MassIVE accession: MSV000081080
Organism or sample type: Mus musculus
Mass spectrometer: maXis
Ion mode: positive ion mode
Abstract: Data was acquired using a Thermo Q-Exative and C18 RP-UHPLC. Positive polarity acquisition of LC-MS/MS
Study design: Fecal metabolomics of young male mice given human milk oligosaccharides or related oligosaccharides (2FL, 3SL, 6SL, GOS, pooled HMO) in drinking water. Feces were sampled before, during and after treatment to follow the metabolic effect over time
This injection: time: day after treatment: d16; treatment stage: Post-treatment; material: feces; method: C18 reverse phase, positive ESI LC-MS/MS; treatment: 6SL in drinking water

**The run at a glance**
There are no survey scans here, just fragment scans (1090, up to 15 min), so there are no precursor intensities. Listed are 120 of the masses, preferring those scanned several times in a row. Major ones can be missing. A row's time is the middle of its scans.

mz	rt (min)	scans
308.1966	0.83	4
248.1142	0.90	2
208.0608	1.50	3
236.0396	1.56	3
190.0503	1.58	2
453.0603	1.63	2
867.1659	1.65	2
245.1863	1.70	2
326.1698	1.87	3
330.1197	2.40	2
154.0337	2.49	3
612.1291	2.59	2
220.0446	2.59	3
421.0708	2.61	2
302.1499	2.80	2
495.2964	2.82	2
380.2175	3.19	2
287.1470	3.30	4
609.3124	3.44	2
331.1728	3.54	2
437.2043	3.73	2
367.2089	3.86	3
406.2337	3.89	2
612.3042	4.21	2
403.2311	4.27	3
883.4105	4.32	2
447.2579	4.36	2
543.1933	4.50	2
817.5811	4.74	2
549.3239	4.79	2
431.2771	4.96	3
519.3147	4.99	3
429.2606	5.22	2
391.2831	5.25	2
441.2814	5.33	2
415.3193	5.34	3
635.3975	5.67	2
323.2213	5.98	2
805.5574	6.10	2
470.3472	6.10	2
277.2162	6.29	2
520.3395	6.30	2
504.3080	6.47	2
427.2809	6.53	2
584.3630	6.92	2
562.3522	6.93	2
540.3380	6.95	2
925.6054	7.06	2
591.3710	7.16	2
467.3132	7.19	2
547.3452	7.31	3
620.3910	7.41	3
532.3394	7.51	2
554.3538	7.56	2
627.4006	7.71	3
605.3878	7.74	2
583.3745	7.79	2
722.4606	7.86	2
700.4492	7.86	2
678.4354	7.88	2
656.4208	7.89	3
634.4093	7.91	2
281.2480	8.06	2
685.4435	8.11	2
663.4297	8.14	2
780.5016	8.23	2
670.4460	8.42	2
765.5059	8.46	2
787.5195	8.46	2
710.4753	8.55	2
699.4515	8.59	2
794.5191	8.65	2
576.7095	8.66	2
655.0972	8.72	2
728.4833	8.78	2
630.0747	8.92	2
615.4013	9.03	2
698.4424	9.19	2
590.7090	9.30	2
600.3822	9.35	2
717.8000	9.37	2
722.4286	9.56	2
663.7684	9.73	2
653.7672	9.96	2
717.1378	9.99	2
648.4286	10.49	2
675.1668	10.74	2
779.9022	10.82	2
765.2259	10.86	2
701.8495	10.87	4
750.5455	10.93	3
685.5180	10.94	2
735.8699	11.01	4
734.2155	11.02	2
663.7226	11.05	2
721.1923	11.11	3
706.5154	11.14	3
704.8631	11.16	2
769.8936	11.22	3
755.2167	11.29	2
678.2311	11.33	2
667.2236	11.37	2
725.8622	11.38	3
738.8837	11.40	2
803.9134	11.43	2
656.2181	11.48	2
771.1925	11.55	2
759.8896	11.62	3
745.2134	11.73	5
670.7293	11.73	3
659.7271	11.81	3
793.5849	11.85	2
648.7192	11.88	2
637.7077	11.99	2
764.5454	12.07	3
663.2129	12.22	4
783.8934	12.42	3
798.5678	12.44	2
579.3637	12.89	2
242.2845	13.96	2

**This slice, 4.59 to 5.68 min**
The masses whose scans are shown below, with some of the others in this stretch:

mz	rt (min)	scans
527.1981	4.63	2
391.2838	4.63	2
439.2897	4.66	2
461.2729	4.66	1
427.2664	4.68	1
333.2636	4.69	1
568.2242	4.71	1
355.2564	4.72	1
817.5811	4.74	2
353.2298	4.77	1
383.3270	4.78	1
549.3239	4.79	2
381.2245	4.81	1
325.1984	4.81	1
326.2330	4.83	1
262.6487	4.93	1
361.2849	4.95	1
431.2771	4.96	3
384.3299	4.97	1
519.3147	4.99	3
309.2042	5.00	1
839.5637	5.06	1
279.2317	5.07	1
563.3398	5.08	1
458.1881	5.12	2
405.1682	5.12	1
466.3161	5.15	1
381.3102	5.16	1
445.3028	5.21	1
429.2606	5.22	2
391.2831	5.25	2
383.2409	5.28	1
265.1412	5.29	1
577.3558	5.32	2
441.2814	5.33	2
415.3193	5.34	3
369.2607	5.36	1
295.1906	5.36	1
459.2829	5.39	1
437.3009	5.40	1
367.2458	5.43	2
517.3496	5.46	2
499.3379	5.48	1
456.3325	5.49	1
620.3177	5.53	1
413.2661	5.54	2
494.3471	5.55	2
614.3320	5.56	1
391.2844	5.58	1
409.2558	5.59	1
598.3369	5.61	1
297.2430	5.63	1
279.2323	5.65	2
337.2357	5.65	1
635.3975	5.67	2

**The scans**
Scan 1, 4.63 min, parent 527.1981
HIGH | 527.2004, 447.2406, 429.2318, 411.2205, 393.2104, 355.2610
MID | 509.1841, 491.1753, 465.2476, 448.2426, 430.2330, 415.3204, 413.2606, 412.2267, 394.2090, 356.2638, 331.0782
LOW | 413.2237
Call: Losses from the precursor: 2 H2O to 491.1753, SO3 to 447.2406. No formula scored well. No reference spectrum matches.

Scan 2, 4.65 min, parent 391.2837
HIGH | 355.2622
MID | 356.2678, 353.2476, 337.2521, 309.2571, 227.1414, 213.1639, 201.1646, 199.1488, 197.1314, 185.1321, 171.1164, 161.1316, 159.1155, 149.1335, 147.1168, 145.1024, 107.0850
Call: The ion is C24H39O4+.
Annotated peaks:
355.2622: C24H35O2+ loss of 2 H2O
337.2521: C24H33O+ loss of 3 H2O
309.2571: C23H33+
213.1639: C16H21+ loss of C8H18O4
201.1646: C15H21+ loss of C9H18O4
199.1488: C15H19+ loss of C9H20O4
197.1314: C15H17+
185.1321: C14H17+
171.1164: C13H15+
161.1316: C12H17+
147.1168: C11H15+
107.0850: C8H11+

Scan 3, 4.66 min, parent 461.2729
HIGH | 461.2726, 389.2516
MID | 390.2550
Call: Ion C21H42NaO9+, likely [M+Na]+ of C21H42O9; structure open.
Structure candidates for C21H42O9 [M+Na]+, most likely first:
CC(O)COC(C)COC(C)COC(C)COC(C)COC(C)COCCC(=O)O 24%
CC(O)COC(C)COC(C)COC(C)COC(C)COC(C)COC(C)C(=O)O (in silico) 11%
something else 65%

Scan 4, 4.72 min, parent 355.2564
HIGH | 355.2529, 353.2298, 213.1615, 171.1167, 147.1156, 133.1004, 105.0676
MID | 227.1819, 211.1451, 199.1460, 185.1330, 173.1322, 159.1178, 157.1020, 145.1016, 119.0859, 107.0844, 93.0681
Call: Low-mass fragments fit 145.1016 C11H13+, 133.1004 C10H13+, 119.0859 C9H11+, 107.0844 C8H11+. No formula scored well. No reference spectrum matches.

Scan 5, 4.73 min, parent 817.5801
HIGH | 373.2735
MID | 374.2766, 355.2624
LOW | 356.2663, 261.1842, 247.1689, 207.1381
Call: The ion is C48H81O10+.
Annotated peaks:
373.2735: C24H37O3+
355.2624: C24H35O2+
261.1842: C17H25O2+
247.1689: C16H23O2+
207.1381: C13H19O2+

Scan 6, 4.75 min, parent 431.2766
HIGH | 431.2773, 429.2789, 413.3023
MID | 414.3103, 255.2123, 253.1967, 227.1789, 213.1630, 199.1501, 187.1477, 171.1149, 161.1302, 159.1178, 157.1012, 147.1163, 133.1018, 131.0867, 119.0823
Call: Tentative composition C24H40NaO5+.

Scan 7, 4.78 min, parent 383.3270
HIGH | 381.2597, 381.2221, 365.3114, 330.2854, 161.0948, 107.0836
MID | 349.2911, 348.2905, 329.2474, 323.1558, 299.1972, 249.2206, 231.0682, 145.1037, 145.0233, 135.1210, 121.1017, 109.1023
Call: Tentative composition C22H43N2O3+. This scan alone may not settle the call.

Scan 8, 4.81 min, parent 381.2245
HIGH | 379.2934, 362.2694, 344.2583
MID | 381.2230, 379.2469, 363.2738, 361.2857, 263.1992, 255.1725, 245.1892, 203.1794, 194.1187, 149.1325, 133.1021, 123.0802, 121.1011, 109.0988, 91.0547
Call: Low-mass fragments fit 149.1325 C11H17+, 121.1011 C9H13+, 91.0547 C7H7+. No formula scored well. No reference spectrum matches.

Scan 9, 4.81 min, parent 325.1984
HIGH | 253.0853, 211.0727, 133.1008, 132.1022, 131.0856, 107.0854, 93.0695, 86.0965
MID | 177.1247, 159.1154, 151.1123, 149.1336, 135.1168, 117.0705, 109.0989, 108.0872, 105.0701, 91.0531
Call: Low-mass fragments fit 135.1168 C10H15+, 133.1008 C10H13+, 132.1022 C6H14NO2+, 131.0856 C10H11+, 117.0705 C9H9+, 107.0854 C8H11+, 105.0701 C8H9+, 93.0695 C7H9+, 86.0965 C5H12N+. Commonly read as 86.0965 (leucine or isoleucine immonium), though other structures fit. No formula scored well. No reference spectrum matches.

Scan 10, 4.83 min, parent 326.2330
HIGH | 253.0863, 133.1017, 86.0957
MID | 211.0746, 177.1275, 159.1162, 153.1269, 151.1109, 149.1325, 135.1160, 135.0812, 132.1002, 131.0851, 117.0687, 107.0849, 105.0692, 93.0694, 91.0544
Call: Tentative composition C18H32NO4+.
Annotated peaks:
177.1275: C12H17O+ loss of C6H15NO3
159.1162: C12H15+
153.1269: C10H17O+ loss of C8H15NO3
151.1109: C10H15O+ loss of C8H17NO3
149.1325: C11H17+ loss of C7H15NO4
135.1160: C10H15+ loss of C8H17NO4
135.0812: C9H11O+ loss of C9H21NO3
133.1017: C10H13+ loss of C8H19NO4
131.0851: C10H11+
117.0687: C9H9+
107.0849: C8H11+
105.0692: C8H9+
93.0694: C7H9+
91.0544: C7H7+
86.0957: C5H12N+

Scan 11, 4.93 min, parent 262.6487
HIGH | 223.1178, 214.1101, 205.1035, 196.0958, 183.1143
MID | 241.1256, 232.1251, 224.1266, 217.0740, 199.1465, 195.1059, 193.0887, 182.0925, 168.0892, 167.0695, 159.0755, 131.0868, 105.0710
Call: No formula scored well. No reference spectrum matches.

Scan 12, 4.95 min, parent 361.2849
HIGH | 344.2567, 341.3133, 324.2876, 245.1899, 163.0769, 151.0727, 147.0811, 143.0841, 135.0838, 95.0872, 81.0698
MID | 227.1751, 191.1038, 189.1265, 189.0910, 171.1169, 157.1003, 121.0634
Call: The ion is C22H37N2O2+. This scan alone may not settle the call.

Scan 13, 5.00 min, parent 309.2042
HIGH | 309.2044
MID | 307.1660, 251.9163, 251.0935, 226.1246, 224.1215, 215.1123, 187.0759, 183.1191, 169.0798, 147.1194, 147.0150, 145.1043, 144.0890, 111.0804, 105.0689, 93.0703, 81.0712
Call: Tentative composition C18H29O4+. This spectrum alone may not be enough to confirm it. Much of the strong signal is not assigned to this ion.

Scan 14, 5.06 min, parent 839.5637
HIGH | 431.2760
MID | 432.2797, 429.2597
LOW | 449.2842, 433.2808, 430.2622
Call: The ion is C48H80NaO10+.
Annotated peaks:
429.2597: C24H38NaO5+

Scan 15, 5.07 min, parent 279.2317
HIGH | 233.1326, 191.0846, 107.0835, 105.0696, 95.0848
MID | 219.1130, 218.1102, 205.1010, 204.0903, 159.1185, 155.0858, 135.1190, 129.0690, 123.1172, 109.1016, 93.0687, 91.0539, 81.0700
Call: Tentative composition C18H31O2+. Much of the strong signal is not assigned to this ion.

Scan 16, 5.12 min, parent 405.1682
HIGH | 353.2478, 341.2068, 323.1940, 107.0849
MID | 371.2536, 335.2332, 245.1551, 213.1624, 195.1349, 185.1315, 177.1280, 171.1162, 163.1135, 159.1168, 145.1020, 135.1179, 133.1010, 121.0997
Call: Low-mass fragments fit 171.1162 C13H15+, 159.1168 C12H15+, 133.1010 C10H13+, 107.0849 C8H11+. No formula scored well. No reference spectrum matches.

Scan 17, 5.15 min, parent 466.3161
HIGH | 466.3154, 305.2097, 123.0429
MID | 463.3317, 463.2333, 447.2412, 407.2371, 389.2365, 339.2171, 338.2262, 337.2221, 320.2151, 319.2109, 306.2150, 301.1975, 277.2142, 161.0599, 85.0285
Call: Tentative composition C26H44NO6+.
Annotated peaks:
466.3154: precursor
339.2171: C19H31O5+ loss of C7H13NO
319.2109: C16H31O6+ loss of C10H13N
305.2097: C19H29O3+ loss of C7H15NO3
277.2142: C18H29O2+ loss of C8H15NO4
161.0599: C10H9O2+
123.0429: C7H7O2+
85.0285: C4H5O2+

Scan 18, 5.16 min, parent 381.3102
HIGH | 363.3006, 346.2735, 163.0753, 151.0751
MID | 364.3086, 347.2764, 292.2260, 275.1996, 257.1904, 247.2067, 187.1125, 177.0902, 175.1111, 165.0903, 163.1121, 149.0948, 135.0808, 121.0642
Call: Tentative composition C22H41N2O3+.
Annotated peaks:
364.3086: C22H40N2O2+•
363.3006: C22H39N2O2+ loss of H2O
346.2735: C22H36NO2+ loss of H2O + NH3
292.2260: C18H30NO2+ loss of C4H11NO
247.2067: C17H27O+ loss of C5H14N2O2
187.1125: C13H15O+
177.0902: C11H13O2+
175.1111: C12H15O+
165.0903: C10H13O2+
163.1121: C11H15O+
163.0753: C10H11O2+
151.0751: C9H11O2+
135.0808: C9H11O+
121.0642: C8H9O+

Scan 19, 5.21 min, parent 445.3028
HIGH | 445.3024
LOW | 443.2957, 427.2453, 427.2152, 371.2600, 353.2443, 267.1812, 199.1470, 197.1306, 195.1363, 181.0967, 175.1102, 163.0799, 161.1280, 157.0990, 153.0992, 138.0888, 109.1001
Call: Ion C24H42N2NaO4+, likely [M+Na]+ of C24H42N2O4; structure open. This ion alone may not settle the call.
Annotated peaks:
267.1812: C16H24N2Na+ loss of C8H18O4
199.1470: C15H19+
195.1363: C10H20NaO2+
181.0967: C9H13N2O2+
161.1280: C7H17N2O2+
153.0992: C6H14N2NaO+
138.0888: C6H13NNaO+
109.1001: C8H13+

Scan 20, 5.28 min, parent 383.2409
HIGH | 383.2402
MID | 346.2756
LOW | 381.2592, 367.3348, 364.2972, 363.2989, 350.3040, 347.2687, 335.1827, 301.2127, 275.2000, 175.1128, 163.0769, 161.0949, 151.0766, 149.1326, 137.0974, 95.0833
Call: Low-mass fragments fit 149.1326 C11H17+. No formula scored well. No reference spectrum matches.

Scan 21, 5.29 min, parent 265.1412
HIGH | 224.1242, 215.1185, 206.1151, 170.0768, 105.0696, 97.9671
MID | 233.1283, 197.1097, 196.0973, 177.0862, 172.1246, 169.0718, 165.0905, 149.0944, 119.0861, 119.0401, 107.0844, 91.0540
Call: Low-mass fragments fit 107.0844 C8H11+, 105.0696 C8H9+, 91.0540 C7H7+. Commonly read as 91.0540 (benzyl or tropylium), though other structures fit. No formula scored well. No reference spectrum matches.

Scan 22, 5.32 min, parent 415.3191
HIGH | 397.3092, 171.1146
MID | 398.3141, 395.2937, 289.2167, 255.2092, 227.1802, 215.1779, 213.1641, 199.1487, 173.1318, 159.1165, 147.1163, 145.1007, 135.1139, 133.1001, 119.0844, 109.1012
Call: [M+H-2H2O]+ of C27H46O5; probably trihydroxycholestanoic acid, CC(CCCC(C)C1CCC2C3C(O)CC4CC(O)CCC4(C)C3CC(O)C12C)C(=O)O or a near isomer. Class: Steroids and steroid derivatives.
Structure candidates for C27H46O5 [M+H-2H2O]+, most likely first:
trihydroxycholestanoic acid, CC(CCCC(C)C1CCC2C3C(O)CC4CC(O)CCC4(C)C3CC(O)C12C)C(=O)O 21%
CC(CCCC(C)C1CC(O)C2C3C(O)CC4CC(O)CCC4(C)C3CCC12C)C(=O)O 6%
CCC1C(O)C2C(CC(O)C3(C)C(C(C)CC(C)C(=O)O)CCC23)C2(C)CCC(O)CC12 4%
something else 69%
Annotated peaks:
397.3092: C27H41O2+ loss of H2O
289.2167: C19H29O2+ loss of C8H14O
255.2092: C19H27+ loss of C8H16O3
227.1802: C17H23+ loss of C10H20O3
215.1779: C16H23+
213.1641: C16H21+
199.1487: C15H19+
173.1318: C13H17+
159.1165: C12H15+
147.1163: C11H15+
145.1007: C11H13+
133.1001: C10H13+
119.0844: C9H11+
109.1012: C8H13+

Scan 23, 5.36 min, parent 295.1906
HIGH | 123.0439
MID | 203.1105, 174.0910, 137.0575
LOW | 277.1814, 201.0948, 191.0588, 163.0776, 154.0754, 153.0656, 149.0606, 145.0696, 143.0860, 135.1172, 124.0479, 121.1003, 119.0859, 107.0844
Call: Ion C17H27O4+, likely [M+H]+ of C17H26O4; structure open.
Structure candidates for C17H26O4 [M+H]+, most likely first:
11-(3,4-dihydroxyphenyl)undecanoic acid, O=C(O)CCCCCCCCCCc1ccc(O)c(O)c1 15%
something else 85%
Annotated peaks:
143.0860: C11H11+
135.1172: C10H15+ loss of C7H12O4
123.0439: C7H7O2+ loss of C10H20O2
121.1003: C9H13+ loss of C8H14O4
119.0859: C9H11+ loss of C8H16O4

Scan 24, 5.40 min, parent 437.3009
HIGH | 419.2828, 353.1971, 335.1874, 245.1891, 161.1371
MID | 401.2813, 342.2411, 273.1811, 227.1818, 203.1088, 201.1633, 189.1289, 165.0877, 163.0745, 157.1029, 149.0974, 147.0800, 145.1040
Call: Tentative composition C27H42NaO3+. This ion alone may not settle the call.

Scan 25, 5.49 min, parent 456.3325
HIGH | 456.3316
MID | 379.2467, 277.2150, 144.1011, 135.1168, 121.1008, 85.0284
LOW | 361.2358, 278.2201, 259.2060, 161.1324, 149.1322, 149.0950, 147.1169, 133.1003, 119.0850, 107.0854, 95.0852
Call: Level 3: CAR 18:2;O2 | C25H45NO6 | [M+H]+. Only the carbons, unsaturation and extra oxygens of the chain are known.
Annotated peaks:
456.3316: precursor
379.2467: C22H35O5+
361.2358: C22H33O4+
277.2150: C18H29O2+ loss of C7H17NO4
161.1324: C12H17+
149.1322: C11H17+
149.0950: C10H13O+
147.1169: C11H15+
144.1011: C7H14NO2+
135.1168: C10H15+
133.1003: C10H13+
121.1008: C9H13+
119.0850: C9H11+
107.0854: C8H11+
95.0852: C7H11+
85.0284: C4H5O2+

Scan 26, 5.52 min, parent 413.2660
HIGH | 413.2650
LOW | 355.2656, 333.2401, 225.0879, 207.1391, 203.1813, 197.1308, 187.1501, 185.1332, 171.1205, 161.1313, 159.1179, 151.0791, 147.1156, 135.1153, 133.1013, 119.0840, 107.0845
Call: Tentative composition C24H38NaO4+.

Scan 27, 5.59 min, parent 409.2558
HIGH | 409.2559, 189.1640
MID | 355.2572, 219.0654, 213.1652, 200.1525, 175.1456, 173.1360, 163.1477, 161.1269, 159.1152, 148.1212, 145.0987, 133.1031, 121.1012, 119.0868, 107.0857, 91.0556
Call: Low-mass fragments fit 163.1477 C12H19+, 121.1012 C9H13+, 107.0857 C8H11+. No formula scored well. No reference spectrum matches.

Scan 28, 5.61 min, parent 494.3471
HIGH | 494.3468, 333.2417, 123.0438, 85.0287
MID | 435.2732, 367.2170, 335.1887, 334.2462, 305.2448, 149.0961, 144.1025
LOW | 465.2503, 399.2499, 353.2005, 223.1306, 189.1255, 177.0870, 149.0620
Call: [M+H]+ of CAR 21:4;O2, C28H47NO6 (rule-based lipid annotation). Only the carbons, unsaturation and extra oxygens of the chain are known.
Annotated peaks:
494.3468: precursor
435.2732: C25H39O6+ loss of C3H9N
333.2417: C21H33O3+ loss of C7H15NO3
149.0961: C10H13O+
144.1025: C7H14NO2+
123.0438: C7H7O2+
85.0287: C4H5O2+

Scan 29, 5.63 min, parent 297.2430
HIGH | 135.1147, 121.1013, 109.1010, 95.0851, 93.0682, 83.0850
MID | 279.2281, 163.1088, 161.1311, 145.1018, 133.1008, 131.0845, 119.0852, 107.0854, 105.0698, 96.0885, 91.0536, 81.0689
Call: The ion is C18H33O3+.
Annotated peaks:
145.1018: C11H13+
133.1008: C10H13+
131.0845: C10H11+
121.1013: C9H13+ loss of C9H20O3
119.0852: C9H11+
109.1010: C8H13+ loss of C10H20O3
107.0854: C8H11+ loss of C10H22O3
105.0698: C8H9+
95.0851: C7H11+
91.0536: C7H7+
83.0850: C6H11+
81.0689: C6H9+

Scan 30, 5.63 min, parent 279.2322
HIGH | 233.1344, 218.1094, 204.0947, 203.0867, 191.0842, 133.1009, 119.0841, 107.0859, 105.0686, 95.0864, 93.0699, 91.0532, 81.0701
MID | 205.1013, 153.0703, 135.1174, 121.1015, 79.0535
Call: The ion is C18H31O2+.

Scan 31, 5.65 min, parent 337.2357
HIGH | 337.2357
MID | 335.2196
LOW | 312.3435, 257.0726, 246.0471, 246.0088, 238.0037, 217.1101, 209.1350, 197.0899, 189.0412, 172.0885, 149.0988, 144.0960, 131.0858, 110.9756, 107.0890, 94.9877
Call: Tentative composition C20H33O4+. This scan alone may not settle the call.

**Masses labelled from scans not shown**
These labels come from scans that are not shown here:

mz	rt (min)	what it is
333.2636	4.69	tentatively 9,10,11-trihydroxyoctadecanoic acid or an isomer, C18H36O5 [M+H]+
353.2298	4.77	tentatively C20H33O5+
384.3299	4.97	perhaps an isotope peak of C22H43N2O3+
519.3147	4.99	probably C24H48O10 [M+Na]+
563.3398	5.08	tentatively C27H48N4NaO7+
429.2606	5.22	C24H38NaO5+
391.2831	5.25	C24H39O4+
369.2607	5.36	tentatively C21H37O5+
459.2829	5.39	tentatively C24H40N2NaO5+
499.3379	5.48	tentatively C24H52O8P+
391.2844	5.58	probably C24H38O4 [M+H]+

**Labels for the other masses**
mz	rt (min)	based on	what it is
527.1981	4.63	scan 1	unassigned
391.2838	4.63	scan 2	C24H39O4+
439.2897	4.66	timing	probably [M+H]+ of the molecule that gives 461.2729 (C21H42O9)
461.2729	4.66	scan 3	probably C21H42O9 [M+Na]+
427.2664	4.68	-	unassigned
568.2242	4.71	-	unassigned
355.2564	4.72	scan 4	unassigned
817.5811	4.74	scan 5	C48H81O10+
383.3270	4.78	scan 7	tentatively C22H43N2O3+
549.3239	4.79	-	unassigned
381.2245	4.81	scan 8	unassigned
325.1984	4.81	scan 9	unassigned
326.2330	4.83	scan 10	tentatively C18H32NO4+
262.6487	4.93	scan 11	unassigned
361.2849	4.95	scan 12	probably C22H37N2O2+
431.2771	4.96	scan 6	tentatively C24H40NaO5+
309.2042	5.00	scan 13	tentatively C18H29O4+ (the spectrum may be mixed)
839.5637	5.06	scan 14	C48H80NaO10+
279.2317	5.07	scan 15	tentatively C18H31O2+ (the spectrum may be mixed)
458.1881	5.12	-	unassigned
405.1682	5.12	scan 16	unassigned
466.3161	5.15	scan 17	tentatively C26H44NO6+
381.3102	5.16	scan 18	tentatively C22H41N2O3+
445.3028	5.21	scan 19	probably C24H42N2O4 [M+Na]+
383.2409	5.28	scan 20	unassigned
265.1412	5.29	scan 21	unassigned
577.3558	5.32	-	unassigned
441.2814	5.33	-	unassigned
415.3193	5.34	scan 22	likely trihydroxycholestanoic acid or an isomer, C27H46O5 [M+H-2H2O]+
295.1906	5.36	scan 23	probably C17H26O4 [M+H]+
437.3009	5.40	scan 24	tentatively C27H42NaO3+
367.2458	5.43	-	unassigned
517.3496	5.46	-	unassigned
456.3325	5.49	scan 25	CAR 18:2;O2, C25H45NO6 [M+H]+
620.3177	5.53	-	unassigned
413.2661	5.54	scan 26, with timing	probably [M+Na]+ of the molecule that gives 391.2844 (C24H38O4)
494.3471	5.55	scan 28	CAR 21:4;O2, C28H47NO6 [M+H]+
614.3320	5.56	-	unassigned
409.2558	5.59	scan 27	unassigned
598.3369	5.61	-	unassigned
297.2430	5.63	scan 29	C18H33O3+
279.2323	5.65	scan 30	probably C18H31O2+
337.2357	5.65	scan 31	tentatively C20H33O4+
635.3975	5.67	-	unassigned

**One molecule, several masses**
- At 4.66 min, 2 masses probably come from one molecule, C21H42O9: 461.2729 [M+Na]+ and 439.2897 [M+H]+.
- At 5.58 min, 2 masses probably come from one molecule, C24H38O4: 391.2844 [M+H]+ and 413.2661 [M+Na]+.